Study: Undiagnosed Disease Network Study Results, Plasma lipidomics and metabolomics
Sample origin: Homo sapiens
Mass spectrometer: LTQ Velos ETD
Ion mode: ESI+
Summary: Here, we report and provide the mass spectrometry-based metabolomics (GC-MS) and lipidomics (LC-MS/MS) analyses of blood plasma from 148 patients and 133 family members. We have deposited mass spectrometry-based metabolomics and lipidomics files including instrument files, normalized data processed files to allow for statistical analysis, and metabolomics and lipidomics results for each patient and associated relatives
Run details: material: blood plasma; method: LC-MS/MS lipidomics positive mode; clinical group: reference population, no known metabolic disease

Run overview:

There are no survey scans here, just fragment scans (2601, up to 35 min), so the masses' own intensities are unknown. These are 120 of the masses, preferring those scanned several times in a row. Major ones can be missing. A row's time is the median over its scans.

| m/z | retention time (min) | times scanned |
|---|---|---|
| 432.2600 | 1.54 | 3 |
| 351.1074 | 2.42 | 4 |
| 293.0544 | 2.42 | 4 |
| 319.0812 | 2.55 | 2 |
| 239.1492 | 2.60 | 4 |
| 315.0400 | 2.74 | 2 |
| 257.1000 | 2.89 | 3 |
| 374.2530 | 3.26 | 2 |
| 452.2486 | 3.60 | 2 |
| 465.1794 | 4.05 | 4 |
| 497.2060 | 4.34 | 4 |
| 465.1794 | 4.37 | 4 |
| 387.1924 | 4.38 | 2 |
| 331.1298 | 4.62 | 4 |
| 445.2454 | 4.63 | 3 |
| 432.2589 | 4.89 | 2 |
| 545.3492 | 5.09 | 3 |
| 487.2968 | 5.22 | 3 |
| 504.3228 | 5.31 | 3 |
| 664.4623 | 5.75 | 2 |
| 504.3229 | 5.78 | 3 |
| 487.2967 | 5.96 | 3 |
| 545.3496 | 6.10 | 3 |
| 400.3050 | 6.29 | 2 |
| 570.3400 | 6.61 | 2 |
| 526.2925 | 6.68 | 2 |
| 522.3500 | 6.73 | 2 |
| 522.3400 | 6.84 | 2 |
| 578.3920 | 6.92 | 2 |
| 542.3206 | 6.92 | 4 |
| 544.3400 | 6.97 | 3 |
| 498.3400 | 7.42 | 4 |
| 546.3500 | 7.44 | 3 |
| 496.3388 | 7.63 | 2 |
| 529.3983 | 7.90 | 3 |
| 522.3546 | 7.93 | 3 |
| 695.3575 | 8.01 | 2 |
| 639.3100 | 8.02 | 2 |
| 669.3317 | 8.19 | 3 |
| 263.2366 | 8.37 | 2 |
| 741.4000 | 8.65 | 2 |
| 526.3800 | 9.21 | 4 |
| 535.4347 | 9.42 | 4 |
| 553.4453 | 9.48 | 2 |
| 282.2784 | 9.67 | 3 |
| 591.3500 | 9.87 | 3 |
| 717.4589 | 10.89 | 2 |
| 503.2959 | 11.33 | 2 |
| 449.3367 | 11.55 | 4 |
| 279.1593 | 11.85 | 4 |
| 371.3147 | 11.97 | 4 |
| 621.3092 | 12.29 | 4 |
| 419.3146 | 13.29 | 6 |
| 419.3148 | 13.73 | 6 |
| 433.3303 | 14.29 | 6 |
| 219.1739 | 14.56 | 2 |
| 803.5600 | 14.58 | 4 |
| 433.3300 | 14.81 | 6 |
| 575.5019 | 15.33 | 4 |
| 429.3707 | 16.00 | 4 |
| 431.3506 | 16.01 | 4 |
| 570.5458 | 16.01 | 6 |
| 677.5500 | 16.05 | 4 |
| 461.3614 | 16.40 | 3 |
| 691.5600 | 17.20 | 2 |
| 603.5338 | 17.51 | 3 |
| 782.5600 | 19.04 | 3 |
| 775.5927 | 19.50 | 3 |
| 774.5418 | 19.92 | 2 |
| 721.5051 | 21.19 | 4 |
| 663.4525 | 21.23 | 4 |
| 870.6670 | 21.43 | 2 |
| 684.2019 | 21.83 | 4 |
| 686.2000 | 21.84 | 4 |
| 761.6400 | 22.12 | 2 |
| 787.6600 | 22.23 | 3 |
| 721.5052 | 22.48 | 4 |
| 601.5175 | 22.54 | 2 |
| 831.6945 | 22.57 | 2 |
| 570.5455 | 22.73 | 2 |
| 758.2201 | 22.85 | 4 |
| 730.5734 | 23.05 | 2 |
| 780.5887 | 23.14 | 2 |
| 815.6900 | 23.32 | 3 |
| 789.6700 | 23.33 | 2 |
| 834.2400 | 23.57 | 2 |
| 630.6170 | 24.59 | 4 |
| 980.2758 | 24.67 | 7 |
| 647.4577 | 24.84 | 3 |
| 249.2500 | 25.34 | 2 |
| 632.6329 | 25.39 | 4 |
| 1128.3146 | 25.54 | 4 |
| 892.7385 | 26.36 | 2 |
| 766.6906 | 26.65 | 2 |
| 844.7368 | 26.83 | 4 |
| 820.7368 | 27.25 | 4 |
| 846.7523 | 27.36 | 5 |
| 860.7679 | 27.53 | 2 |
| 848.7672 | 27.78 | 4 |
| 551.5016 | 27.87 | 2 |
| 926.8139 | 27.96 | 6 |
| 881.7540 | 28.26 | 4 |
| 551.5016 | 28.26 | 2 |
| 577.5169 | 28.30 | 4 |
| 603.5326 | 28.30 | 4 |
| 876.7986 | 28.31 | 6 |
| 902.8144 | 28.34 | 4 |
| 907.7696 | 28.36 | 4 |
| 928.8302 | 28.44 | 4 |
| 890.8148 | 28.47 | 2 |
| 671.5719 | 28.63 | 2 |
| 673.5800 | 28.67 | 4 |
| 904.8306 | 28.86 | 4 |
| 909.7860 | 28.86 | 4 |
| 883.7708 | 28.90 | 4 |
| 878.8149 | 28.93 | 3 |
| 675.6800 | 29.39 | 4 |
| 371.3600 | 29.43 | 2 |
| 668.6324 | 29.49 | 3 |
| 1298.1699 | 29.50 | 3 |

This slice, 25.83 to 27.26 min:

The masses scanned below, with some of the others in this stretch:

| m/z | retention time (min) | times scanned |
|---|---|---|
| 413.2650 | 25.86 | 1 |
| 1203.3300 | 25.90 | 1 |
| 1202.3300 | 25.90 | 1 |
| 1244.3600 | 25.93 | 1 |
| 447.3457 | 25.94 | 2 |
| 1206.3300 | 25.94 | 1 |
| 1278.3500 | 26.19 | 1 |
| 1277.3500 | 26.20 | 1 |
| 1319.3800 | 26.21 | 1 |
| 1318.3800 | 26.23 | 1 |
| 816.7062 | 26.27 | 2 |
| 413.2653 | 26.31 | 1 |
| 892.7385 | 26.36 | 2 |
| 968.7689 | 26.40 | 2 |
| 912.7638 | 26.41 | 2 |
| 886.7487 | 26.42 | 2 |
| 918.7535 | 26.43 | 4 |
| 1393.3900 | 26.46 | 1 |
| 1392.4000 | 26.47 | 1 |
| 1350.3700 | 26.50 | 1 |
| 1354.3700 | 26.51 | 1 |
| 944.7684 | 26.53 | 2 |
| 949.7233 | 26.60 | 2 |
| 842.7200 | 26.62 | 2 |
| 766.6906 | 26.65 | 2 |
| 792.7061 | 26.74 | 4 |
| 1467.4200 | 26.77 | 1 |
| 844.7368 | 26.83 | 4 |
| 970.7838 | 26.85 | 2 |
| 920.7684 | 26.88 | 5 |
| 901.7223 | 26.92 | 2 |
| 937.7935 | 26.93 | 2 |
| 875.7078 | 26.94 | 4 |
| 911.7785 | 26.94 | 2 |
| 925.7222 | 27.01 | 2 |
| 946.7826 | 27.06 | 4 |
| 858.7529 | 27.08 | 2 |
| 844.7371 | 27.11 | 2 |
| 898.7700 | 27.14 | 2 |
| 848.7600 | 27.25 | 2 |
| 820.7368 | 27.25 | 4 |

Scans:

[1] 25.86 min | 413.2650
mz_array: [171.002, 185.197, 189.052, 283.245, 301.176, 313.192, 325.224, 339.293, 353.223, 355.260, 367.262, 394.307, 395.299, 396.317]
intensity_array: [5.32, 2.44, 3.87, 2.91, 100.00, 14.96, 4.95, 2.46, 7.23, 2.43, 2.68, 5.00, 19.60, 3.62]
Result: Best ion formula, uncertain: C24H38NaO4+. A better scan would help confirm this. (p = 0.88).
Annotated peaks:
301.176 C17H26NaO3+

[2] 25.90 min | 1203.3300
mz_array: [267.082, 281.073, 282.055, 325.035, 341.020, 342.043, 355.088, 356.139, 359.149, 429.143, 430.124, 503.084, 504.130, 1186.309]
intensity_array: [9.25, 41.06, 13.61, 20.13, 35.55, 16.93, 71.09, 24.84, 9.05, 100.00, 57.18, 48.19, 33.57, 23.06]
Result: Likely siloxane background ion. A better scan would help confirm this. (p = 0.92)

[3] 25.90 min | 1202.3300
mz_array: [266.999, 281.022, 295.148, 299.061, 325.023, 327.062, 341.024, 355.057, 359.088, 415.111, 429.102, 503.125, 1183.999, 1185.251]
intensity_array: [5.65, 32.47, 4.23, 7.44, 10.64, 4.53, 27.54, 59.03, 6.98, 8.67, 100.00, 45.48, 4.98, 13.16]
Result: Likely siloxane background ion. A better scan would help confirm this. (p = 0.93)

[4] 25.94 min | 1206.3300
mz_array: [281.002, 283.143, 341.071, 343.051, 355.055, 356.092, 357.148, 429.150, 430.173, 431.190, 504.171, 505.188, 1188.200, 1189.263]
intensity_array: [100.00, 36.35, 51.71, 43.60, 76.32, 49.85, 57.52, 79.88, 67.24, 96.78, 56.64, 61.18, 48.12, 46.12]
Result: Likely siloxane background ion. A better scan would help confirm this. (p = 0.93)

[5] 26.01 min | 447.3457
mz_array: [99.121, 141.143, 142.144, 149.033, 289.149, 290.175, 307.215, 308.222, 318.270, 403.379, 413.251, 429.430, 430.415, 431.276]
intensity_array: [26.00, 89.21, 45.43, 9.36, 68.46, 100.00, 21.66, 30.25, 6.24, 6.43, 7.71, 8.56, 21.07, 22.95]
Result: Best ion formula, uncertain: C28H47O4+. A better scan would help confirm this. Much of the strong signal is not assigned to this ion.

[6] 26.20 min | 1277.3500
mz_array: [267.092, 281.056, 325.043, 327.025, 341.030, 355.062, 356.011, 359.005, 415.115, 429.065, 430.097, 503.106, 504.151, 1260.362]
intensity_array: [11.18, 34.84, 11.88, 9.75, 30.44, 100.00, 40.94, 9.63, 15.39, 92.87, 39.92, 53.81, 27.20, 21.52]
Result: Likely siloxane background ion. A better scan would help confirm this. (p = 0.93)

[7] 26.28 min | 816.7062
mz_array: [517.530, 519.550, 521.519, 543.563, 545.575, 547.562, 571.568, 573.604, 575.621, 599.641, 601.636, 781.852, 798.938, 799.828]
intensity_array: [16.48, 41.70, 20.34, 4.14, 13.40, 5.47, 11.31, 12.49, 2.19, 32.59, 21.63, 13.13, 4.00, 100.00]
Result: Best ion formula, uncertain: C51H94NO6+. A better scan would help confirm this.

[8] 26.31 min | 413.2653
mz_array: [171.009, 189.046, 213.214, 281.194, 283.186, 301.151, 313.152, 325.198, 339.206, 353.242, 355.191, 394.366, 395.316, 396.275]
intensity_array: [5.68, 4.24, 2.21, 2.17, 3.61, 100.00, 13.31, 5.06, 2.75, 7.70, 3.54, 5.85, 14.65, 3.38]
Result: Best ion formula, uncertain: C24H38NaO4+. A better scan would help confirm this.

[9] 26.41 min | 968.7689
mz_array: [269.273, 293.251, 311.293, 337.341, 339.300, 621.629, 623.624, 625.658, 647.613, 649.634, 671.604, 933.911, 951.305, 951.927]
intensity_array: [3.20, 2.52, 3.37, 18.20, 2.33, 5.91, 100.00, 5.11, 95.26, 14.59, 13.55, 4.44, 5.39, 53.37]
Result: Best ion formula, uncertain: C63H102NO6+.

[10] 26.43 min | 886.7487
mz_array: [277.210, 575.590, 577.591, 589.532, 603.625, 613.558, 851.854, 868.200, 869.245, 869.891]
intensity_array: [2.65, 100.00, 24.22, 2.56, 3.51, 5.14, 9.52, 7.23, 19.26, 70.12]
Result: Best ion formula, uncertain: C55H100NO7+. A better scan would help confirm this.

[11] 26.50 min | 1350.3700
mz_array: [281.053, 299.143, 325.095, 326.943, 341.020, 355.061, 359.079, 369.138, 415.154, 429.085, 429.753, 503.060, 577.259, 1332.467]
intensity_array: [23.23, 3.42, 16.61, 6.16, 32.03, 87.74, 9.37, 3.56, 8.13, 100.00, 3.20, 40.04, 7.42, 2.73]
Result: Likely siloxane background ion. A better scan would help confirm this. (p = 0.93)

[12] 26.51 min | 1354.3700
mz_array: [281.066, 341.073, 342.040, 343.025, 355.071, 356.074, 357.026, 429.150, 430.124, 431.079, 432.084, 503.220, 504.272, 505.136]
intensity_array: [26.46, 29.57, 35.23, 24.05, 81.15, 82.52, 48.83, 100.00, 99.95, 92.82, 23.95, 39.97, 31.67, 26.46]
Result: Likely siloxane background ion. A better scan would help confirm this. (p = 0.93)

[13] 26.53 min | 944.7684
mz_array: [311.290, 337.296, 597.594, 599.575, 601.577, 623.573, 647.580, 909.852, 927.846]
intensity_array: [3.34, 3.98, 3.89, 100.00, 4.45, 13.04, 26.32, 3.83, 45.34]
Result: Best ion formula, uncertain: C61H102NO6+.
Annotated peaks:
599.575 C41H75O2+
623.573 C43H75O2+

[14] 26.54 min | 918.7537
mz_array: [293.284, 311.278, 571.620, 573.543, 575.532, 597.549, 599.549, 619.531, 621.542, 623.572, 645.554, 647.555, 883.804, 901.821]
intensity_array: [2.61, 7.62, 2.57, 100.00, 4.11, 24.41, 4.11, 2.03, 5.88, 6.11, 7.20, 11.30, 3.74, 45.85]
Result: Composition C59H100NO6+; not identified further. (p = 0.98). Likely class: Glycerolipids. A better scan would help confirm this.
Annotated peaks:
573.543 C35H73O5+
597.549 C40H71NO2+•
621.542 C39H73O5+

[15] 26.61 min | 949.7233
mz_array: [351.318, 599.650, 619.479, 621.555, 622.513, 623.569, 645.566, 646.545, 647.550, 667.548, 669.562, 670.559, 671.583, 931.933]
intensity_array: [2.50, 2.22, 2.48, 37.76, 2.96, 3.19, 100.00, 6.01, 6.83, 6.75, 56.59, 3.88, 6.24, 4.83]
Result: Composition C61H98NaO6+; not identified further. A better scan would help confirm this.

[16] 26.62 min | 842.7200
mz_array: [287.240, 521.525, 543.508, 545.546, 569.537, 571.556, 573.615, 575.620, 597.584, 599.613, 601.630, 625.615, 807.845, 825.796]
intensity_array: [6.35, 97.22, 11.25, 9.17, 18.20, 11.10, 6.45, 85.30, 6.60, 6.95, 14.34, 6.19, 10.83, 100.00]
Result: Best ion formula, uncertain: C53H96NO6+.

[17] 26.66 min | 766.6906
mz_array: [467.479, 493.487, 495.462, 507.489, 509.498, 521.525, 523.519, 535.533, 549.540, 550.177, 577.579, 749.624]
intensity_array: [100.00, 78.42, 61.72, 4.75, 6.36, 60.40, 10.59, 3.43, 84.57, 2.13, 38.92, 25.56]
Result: Best ion formula, uncertain: C47H92NO6+. A better scan would help confirm this.

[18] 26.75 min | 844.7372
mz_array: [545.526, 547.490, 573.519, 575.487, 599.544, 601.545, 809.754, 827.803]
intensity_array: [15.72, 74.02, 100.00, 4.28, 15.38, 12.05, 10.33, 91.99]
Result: Best ion formula, uncertain: C53H98NO6+.

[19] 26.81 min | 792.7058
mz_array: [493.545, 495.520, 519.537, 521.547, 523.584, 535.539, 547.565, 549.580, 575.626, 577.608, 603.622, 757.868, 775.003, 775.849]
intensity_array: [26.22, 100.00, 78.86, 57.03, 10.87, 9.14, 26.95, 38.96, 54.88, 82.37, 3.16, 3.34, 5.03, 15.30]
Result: Best ion formula, uncertain: C49H94NO6+.

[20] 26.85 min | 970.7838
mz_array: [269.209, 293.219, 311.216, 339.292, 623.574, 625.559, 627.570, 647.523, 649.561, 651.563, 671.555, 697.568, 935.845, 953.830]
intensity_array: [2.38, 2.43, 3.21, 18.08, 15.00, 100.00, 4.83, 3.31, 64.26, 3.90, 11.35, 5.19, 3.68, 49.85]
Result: Best ion formula, uncertain: C63H104NO6+. A better scan would help confirm this. (p = 0.81).
Annotated peaks:
339.292 C24H37N+•
623.574 C43H75O2+
625.559 C45H71N+•
627.570 C42H75O3+
649.561 C40H75NO5+•

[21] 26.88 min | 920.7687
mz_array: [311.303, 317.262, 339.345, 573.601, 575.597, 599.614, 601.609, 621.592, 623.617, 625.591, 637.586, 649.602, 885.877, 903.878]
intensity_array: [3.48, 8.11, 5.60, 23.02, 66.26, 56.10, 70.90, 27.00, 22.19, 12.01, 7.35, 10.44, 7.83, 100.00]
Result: Best ion formula, uncertain: C59H102NO6+.

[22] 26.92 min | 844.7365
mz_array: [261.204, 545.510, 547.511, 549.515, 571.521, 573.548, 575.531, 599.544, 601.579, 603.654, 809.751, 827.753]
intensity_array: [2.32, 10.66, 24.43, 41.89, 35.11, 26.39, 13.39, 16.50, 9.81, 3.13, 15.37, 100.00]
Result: Composition C53H98NO6+; not identified further. A better scan would help confirm this.

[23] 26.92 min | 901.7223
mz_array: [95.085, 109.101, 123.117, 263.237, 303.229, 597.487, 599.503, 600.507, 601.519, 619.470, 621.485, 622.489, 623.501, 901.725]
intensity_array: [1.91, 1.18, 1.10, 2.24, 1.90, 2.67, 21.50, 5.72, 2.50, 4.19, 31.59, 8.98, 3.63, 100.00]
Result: Best ion formula, uncertain: C57H98NaO6+.
Annotated peaks:
95.085 C7H11+
263.237 C18H31O+
303.229 C18H32NaO2+
597.487 C39H65O4+
599.503 C39H67O4+
601.519 C39H69O4+
901.725 C57H98NaO6+ (precursor)

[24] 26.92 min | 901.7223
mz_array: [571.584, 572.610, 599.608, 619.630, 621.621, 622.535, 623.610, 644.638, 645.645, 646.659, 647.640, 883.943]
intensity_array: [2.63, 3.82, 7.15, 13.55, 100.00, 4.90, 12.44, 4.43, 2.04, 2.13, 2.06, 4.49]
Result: Composition C57H98NaO6+; not identified further. A better scan would help confirm this.

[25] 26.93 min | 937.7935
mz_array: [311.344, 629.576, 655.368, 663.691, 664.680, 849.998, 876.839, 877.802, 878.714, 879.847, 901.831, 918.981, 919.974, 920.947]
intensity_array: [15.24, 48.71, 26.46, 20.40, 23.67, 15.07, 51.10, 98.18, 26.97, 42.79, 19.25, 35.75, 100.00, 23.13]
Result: Best ion formula, uncertain: C59H105N2O6+. Another ion of the same compound would help confirm this.

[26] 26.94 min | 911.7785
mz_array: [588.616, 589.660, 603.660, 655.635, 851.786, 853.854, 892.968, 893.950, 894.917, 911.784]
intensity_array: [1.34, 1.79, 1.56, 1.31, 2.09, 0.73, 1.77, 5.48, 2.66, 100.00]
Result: Best ion formula, uncertain: C57H103N2O6+. Another ion of the same compound would help confirm this.

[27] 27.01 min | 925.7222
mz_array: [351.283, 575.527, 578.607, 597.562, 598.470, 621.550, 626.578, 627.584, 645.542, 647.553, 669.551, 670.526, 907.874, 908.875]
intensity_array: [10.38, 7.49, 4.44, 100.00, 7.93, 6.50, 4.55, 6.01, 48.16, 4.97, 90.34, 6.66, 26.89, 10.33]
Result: Composition C59H98NaO6+; not identified further. A better scan would help confirm this.

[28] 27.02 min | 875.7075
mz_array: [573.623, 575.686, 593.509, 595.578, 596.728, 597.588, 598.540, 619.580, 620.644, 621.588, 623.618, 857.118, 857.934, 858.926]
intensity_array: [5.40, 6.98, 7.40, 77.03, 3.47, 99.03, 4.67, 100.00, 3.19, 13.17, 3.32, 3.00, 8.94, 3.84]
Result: Likely formula C55H96O6 ([M+Na]+, ion C55H96NaO6+). (p = 0.89). Likely class: Glycerolipids. A better scan would help confirm this.
Annotated peaks:
593.509 C35H70NaO5+

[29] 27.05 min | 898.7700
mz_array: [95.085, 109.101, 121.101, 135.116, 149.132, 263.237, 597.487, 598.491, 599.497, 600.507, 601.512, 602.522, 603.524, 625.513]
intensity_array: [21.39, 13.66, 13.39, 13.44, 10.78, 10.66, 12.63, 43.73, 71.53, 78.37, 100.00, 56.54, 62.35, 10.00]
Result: Best ion formula, uncertain: C57H102NO6+. The selected precursor is its M+2 isotope peak.

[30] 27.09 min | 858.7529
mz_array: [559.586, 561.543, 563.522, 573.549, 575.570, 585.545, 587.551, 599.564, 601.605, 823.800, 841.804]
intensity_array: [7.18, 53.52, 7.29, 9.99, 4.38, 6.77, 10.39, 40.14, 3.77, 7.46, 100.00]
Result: Best ion formula, uncertain: C54H100NO6+.

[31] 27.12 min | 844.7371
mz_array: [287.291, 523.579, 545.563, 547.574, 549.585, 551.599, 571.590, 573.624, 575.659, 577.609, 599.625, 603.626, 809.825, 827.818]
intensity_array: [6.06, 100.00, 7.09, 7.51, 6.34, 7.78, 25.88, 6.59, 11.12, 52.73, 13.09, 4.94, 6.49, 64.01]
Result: Best ion formula, uncertain: C53H98NO6+.

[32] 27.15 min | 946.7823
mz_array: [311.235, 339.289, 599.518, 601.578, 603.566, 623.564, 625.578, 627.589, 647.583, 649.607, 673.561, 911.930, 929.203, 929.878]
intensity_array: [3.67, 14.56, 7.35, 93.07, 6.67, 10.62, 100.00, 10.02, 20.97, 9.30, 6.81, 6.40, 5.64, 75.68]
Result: Best ion formula, uncertain: C61H104NO6+. (p = 0.86). Likely class: Glycerolipids.
Annotated peaks:
339.289 C21H39O3+
599.518 C43H67O+
623.564 C42H73NO2+•
627.589 C39H79O5+
647.583 C41H77NO4+•

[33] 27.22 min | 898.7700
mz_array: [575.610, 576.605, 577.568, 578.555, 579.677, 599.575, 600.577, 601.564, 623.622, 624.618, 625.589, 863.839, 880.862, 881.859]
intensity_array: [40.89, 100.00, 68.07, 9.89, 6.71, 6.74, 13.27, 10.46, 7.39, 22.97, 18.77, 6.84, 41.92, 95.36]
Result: Best ion formula, uncertain: C57H102NO6+. The selected precursor is its M+2 isotope peak. (p = 0.57)

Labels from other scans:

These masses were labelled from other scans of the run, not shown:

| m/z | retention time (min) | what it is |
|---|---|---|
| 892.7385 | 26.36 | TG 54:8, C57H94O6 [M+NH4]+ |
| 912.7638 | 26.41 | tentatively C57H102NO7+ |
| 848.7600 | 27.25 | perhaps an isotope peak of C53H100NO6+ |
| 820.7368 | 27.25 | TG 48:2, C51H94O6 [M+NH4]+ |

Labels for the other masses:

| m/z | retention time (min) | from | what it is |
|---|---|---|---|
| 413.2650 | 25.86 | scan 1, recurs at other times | tentatively C24H38NaO4+ (perhaps background, or a peak's tail) |
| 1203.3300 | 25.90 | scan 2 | probably a siloxane background ion |
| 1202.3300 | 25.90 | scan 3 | probably a siloxane background ion |
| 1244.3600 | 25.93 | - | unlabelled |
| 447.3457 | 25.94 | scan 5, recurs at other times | tentatively C28H47O4+ (the spectrum may be mixed) (perhaps background, or a peak's tail) |
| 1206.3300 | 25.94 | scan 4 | probably a siloxane background ion |
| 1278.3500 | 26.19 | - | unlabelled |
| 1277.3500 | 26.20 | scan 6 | probably a siloxane background ion |
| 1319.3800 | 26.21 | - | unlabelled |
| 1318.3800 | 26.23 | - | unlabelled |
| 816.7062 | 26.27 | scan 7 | tentatively C51H94NO6+ |
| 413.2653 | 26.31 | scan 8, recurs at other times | tentatively C24H38NaO4+ (perhaps background, or a peak's tail) |
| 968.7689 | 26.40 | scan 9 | tentatively C63H102NO6+ |
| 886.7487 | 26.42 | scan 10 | tentatively C55H100NO7+ |
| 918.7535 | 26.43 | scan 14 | probably C59H100NO6+ |
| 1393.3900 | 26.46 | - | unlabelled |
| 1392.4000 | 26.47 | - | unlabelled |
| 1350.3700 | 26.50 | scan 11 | probably a siloxane background ion |
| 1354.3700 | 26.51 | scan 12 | probably a siloxane background ion |
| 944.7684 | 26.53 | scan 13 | tentatively C61H102NO6+ |
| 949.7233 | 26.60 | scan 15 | probably C61H98NaO6+ |
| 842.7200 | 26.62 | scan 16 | tentatively C53H96NO6+ |
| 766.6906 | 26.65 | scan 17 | tentatively C47H92NO6+ |
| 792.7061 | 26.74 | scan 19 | tentatively C49H94NO6+ |
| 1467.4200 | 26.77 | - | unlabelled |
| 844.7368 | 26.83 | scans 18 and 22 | tentatively C53H98NO6+ |
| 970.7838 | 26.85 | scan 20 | tentatively C63H104NO6+ |
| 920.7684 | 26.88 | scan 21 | tentatively C59H102NO6+ |
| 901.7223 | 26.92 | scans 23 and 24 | tentatively C57H98NaO6+ |
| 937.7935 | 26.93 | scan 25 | tentatively C59H105N2O6+ |
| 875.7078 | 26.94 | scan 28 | probably C55H96O6 [M+Na]+ |
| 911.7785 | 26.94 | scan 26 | tentatively C57H103N2O6+ |
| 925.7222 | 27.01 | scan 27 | probably C59H98NaO6+ |
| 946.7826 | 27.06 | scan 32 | tentatively C61H104NO6+ |
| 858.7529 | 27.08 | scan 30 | tentatively C54H100NO6+ |
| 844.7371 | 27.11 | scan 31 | tentatively C53H98NO6+ |
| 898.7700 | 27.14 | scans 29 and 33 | perhaps an isotope peak of C57H102NO6+ |